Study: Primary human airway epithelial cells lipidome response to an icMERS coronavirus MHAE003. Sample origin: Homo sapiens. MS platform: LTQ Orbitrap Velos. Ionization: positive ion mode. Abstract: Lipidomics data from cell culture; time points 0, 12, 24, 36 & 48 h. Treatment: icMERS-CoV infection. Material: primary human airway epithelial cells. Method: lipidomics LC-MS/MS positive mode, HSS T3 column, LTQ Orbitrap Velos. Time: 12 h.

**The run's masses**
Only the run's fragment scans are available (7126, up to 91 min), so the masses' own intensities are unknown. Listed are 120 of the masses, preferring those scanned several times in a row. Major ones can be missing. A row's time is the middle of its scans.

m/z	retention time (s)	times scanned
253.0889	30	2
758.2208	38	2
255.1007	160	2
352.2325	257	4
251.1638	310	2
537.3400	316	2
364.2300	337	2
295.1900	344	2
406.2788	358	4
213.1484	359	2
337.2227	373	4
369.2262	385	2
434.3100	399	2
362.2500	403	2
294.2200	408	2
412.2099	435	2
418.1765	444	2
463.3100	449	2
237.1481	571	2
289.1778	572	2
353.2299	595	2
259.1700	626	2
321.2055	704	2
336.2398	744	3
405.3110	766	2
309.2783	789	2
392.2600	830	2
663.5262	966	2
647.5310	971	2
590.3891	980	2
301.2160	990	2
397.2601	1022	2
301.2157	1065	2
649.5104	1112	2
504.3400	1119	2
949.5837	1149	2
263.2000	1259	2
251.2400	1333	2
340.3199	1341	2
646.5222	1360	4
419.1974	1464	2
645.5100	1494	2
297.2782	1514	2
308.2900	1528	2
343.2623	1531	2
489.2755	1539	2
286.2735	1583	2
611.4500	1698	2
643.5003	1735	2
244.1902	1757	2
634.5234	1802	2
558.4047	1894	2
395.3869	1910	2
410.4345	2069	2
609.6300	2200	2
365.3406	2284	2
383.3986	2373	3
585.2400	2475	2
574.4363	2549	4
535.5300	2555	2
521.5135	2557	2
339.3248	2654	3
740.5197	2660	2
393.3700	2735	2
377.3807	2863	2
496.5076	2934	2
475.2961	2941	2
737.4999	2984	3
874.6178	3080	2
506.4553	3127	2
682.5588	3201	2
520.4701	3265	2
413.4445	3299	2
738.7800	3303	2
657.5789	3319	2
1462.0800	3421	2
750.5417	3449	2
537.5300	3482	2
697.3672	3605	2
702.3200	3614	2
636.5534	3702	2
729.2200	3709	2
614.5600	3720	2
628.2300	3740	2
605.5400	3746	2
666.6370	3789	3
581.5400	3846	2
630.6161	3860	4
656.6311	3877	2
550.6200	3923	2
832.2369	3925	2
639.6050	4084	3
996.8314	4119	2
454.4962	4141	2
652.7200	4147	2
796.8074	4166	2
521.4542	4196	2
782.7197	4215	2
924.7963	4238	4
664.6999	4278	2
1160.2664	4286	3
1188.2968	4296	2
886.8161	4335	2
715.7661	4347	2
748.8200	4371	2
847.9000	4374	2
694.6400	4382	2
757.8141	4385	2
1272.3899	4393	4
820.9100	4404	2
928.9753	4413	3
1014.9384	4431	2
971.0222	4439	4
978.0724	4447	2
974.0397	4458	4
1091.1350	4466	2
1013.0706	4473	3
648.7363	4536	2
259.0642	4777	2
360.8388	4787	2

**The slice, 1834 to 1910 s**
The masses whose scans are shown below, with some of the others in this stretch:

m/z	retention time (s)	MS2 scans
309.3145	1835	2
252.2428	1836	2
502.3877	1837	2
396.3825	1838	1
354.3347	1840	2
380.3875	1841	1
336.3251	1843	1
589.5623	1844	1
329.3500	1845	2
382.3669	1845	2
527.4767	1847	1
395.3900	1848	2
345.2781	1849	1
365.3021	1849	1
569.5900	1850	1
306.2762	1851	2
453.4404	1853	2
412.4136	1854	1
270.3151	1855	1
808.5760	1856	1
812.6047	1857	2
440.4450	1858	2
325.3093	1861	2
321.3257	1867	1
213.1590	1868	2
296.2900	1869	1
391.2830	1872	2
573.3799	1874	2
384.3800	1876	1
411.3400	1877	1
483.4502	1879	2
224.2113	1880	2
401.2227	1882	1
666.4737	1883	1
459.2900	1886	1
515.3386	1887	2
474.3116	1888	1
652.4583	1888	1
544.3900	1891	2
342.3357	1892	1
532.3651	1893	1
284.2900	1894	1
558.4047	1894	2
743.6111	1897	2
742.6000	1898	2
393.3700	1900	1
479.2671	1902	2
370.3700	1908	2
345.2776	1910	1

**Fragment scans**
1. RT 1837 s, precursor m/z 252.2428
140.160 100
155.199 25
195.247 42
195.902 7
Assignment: Ion formula C15H30N3+; adduct and structure open. A better scan would help confirm this. Some main peaks are unassigned, so the spectrum may be mixed.

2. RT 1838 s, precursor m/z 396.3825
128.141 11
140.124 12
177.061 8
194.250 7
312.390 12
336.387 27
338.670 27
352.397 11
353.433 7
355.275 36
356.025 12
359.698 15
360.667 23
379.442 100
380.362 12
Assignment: Tentative composition C25H50NO2+. A better scan would help confirm this. Some main peaks are unassigned, so the spectrum may be mixed.

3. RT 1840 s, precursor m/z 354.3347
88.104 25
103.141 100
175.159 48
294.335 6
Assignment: Ion formula C22H44NO2+; adduct and structure open. A better scan would help confirm this. Some main peaks are unassigned, so the spectrum may be mixed.

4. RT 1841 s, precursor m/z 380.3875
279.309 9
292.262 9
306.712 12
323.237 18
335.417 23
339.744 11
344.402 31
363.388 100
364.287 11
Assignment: Tentative composition C25H50NO+. Some main peaks are unassigned, so the spectrum may be mixed.

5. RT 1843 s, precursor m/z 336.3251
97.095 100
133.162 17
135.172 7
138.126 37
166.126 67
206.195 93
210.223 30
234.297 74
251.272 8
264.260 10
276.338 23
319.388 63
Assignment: Tentative composition C22H42NO+. A better scan would help confirm this. Some main peaks are unassigned, so the spectrum may be mixed.

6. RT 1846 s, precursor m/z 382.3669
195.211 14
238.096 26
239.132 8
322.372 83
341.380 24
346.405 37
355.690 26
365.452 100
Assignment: Tentative composition C24H48NO2+. Some main peaks are unassigned, so the spectrum may be mixed.

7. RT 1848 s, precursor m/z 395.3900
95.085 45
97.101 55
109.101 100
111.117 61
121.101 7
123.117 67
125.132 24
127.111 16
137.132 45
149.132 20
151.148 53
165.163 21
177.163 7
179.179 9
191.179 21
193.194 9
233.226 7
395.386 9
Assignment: C26H51O2+; most likely C26H50O2 as [M+H]+. No structure assigned.
Peak formulas, by exact mass:
- 95.085: C7H11+
- 97.101: C7H13+
- 109.101: C8H13+
- 111.117: C8H15+
- 121.101: C9H13+
- 123.117: C9H15+
- 125.132: C9H17+
- 127.111: C8H15O+
- 137.132: C10H17+
- 149.132: C11H17+
- 151.148: C11H19+
- 165.163: C12H21+
- 177.163: C13H21+
- 179.179: C13H23+
- 191.179: C14H23+
- 193.194: C14H25+
- 395.386: C26H51O2+ precursor

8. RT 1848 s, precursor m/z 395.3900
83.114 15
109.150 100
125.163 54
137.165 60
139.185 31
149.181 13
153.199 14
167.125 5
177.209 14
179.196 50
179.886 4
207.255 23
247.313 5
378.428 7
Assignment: Ion formula C26H51O2+; adduct and structure open. A better scan would help confirm this. Some main peaks are unassigned, so the spectrum may be mixed.

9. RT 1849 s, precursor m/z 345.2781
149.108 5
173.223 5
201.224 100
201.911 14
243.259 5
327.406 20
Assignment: Tentative composition C23H37O2+. A better scan would help confirm this. Some main peaks are unassigned, so the spectrum may be mixed.

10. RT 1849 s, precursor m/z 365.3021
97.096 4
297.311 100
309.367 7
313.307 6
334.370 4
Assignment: Tentative composition C23H41O3+. A better scan would help confirm this. Some main peaks are unassigned, so the spectrum may be mixed.

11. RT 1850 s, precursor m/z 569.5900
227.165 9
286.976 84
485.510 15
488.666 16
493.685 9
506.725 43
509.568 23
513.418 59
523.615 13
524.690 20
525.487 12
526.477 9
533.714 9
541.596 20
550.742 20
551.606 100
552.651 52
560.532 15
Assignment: Precursor loses CO to 541.596, C2H4O2 to 509.568.

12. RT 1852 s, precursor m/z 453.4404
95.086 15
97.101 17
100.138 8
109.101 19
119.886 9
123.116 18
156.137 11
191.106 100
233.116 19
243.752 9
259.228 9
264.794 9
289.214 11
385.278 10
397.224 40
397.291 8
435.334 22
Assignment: Tentative composition C28H57N2O2+. Another ion of the same compound would help confirm this.

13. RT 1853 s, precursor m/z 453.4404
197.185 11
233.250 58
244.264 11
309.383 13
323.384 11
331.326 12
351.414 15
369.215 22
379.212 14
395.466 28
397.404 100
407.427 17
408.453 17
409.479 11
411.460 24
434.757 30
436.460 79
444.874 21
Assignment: Tentative composition C28H57N2O2+. Another ion of the same compound would help confirm this.

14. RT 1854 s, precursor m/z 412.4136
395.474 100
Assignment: Tentative composition C26H54NO2+. Some main peaks are unassigned, so the spectrum may be mixed.

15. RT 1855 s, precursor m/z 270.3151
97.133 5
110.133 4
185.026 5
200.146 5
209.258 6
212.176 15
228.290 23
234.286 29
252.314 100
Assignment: Tentative composition C18H40N+. Some main peaks are unassigned, so the spectrum may be mixed.

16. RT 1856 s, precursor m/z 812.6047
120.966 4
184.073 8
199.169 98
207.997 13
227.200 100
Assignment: [M+NH4]+ of C42H82O13; probably CCCCCCCCCCCC(=O)OCCOCCOCCOCCOCCOCCOCCOCCOCCOCCOC(=O)CCCCCCCCC or a near isomer.
Peak formulas, by exact mass:
- 199.169: C12H23O2+
- 227.200: C14H27O2+

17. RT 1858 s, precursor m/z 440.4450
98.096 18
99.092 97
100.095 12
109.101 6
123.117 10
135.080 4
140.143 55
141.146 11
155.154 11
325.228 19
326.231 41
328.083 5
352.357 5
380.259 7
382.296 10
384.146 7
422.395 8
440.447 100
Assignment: Tentative composition C28H58NO2+. A better scan would help confirm this.

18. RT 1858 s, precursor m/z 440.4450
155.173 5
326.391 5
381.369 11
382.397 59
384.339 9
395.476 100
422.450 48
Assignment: Tentative composition C28H58NO2+. A better scan would help confirm this. Some main peaks are unassigned, so the spectrum may be mixed.

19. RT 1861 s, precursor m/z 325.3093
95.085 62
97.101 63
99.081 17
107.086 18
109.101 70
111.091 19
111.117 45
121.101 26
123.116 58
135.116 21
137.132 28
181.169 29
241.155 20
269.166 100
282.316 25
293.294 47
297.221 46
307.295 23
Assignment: C21H41O2+; most likely C21H40O2 as [M+H]+. No structure assigned.
Peak formulas, by exact mass:
- 95.085: C7H11+
- 97.101: C7H13+
- 99.081: C6H11O+
- 107.086: C8H11+
- 109.101: C8H13+
- 111.117: C8H15+
- 121.101: C9H13+
- 123.116: C9H15+
- 135.116: C10H15+
- 137.132: C10H17+

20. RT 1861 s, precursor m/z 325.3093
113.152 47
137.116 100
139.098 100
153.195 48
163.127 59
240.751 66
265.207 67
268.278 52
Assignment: Ion formula C21H41O2+; adduct and structure open. A better scan would help confirm this. Some main peaks are unassigned, so the spectrum may be mixed.

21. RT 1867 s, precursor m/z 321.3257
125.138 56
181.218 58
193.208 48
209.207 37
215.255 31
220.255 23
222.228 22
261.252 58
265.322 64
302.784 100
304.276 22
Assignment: Tentative composition C21H41N2+. A better scan would help confirm this. Some main peaks are unassigned, so the spectrum may be mixed.

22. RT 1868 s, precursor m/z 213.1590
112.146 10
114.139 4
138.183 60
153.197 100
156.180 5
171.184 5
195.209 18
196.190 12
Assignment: Tentative composition C11H21N2O2+. A better scan would help confirm this. Some main peaks are unassigned, so the spectrum may be mixed.

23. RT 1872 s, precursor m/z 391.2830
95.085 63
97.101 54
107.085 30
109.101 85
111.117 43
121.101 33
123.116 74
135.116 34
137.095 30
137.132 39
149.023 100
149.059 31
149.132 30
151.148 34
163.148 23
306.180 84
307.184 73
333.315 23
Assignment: Tentative composition C24H39O4+.
Peak formulas, by exact mass:
- 95.085: C7H11+
- 97.101: C7H13+
- 107.085: C8H11+
- 109.101: C8H13+
- 111.117: C8H15+
- 121.101: C9H13+
- 123.116: C9H15+
- 135.116: C10H15+
- 137.095: C9H13O+
- 137.132: C10H17+
- 149.023: C8H5O3+
- 149.059: C9H9O2+
- 149.132: C11H17+
- 151.148: C11H19+
- 163.148: C12H19+
- 306.180: C18H26O4+•

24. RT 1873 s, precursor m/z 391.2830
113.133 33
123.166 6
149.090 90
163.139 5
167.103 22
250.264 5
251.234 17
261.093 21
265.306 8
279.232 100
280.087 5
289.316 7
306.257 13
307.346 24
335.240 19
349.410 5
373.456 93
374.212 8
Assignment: Tentative composition C24H39O4+. Some main peaks are unassigned, so the spectrum may be mixed.

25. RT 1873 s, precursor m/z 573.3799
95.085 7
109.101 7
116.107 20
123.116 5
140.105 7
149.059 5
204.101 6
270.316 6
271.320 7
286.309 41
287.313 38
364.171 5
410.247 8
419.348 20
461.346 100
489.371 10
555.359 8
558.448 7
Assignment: Fragments with one fitting formula: 123.116 C9H15+, 109.101 C8H13+, 95.085 C7H11+.

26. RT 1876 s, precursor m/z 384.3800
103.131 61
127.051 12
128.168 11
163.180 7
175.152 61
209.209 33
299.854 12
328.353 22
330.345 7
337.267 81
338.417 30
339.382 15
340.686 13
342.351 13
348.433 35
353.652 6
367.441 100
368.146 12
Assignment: Tentative composition C24H50NO2+. A better scan would help confirm this. Some main peaks are unassigned, so the spectrum may be mixed.

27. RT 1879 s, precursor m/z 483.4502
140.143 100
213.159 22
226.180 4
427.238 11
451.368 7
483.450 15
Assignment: Fragments with one fitting formula: 140.143 C9H18N+. Candidate ion formulas, none certain: C29H59N2O3+ 0.14.

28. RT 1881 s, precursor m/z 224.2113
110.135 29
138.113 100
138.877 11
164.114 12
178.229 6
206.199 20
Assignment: Tentative composition C13H26N3+. A better scan would help confirm this. Some main peaks are unassigned, so the spectrum may be mixed.

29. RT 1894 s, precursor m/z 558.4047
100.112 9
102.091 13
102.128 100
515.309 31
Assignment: Fragments with one fitting formula: 102.128 C6H16N+, 100.112 C6H14N+.

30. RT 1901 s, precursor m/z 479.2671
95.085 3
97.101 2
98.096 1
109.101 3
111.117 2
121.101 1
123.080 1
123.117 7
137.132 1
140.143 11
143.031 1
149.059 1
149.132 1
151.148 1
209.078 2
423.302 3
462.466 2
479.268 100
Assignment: Fragments with one fitting formula: 151.148 C11H19+, 149.132 C11H17+, 140.143 C9H18N+, 137.132 C10H17+, 123.117 C9H15+, 121.101 C9H13+, 111.117 C8H15+, 109.101 C8H13+, 98.096 C6H12N+, 97.101 C7H13+, 95.085 C7H11+.

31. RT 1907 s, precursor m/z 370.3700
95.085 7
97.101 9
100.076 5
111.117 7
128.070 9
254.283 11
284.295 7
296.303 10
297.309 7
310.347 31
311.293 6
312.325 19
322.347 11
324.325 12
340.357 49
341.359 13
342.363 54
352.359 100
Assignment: C23H48NO2+; most likely C23H47NO2 as [M+H]+. No structure assigned.
Peak formulas, by exact mass:
- 95.085: C7H11+
- 97.101: C7H13+
- 100.076: C5H10NO+
- 111.117: C8H15+
- 254.283: C17H36N+
- 284.295: C18H38NO+ loss of C5H10O
- 310.347: C21H44N+ loss of C2H4O2
- 311.293: C20H39O2+ loss of C3H9N
- 312.325: C20H42NO+ loss of C3H6O
- 322.347: C22H44N+ loss of CH4O2
- 324.325: C21H42NO+ loss of C2H6O
- 340.357: C22H46NO+ loss of CH2O
- 352.359: C23H46NO+ loss of H2O

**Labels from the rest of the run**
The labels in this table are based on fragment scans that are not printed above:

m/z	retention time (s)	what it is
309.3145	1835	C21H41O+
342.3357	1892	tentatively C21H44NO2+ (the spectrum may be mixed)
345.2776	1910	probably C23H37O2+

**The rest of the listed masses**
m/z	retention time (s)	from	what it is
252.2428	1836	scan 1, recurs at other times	probably C15H30N3+ (the spectrum may be mixed) (perhaps background, or a peak's tail)
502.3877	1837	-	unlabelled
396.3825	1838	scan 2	tentatively C25H50NO2+ (the spectrum may be mixed)
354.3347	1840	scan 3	probably C22H44NO2+ (the spectrum may be mixed)
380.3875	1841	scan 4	tentatively C25H50NO+ (the spectrum may be mixed)
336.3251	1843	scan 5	tentatively C22H42NO+ (the spectrum may be mixed)
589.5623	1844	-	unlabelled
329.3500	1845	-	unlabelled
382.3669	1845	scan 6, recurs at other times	tentatively C24H48NO2+ (the spectrum may be mixed) (perhaps background, or a peak's tail)
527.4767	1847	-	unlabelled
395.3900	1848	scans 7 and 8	probably C26H50O2 [M+H]+
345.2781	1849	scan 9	tentatively C23H37O2+ (the spectrum may be mixed)
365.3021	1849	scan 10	tentatively C23H41O3+ (the spectrum may be mixed)
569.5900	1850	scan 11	unlabelled
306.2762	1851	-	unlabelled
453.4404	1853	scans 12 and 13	tentatively C28H57N2O2+
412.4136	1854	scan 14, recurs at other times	tentatively C26H54NO2+ (the spectrum may be mixed) (perhaps background, or a peak's tail)
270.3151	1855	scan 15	tentatively C18H40N+ (the spectrum may be mixed)
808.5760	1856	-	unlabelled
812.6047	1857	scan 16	likely CCCCCCCCCCCC(=O)OCCOCCOCCOCCOCCOCCOCCOCCOCCOCCOC(=O)CCCCCCCCC or an isomer, C42H82O13 [M+NH4]+, usually a lab contaminant
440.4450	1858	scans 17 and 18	tentatively C28H58NO2+
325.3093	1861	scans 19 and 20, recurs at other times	probably C21H40O2 [M+H]+ (perhaps background, or a peak's tail)
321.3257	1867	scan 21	tentatively C21H41N2+ (the spectrum may be mixed)
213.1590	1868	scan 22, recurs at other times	tentatively C11H21N2O2+ (the spectrum may be mixed) (perhaps background, or a peak's tail)
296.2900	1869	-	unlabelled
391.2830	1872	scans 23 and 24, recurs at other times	tentatively C24H39O4+ (perhaps background, or a peak's tail)
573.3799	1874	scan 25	unlabelled
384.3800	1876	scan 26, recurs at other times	tentatively C24H50NO2+ (the spectrum may be mixed) (perhaps background, or a peak's tail)
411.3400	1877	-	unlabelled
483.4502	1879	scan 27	unlabelled
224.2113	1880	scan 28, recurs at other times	tentatively C13H26N3+ (the spectrum may be mixed) (perhaps background, or a peak's tail)
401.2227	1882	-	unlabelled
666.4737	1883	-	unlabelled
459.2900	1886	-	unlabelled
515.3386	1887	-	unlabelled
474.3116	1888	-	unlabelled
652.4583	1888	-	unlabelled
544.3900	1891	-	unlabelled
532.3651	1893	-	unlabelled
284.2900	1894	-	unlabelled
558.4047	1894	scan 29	unlabelled
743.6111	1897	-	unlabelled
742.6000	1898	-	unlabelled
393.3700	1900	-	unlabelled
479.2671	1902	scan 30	unlabelled
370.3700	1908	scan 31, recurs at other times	probably C23H47NO2 [M+H]+ (perhaps background, or a peak's tail)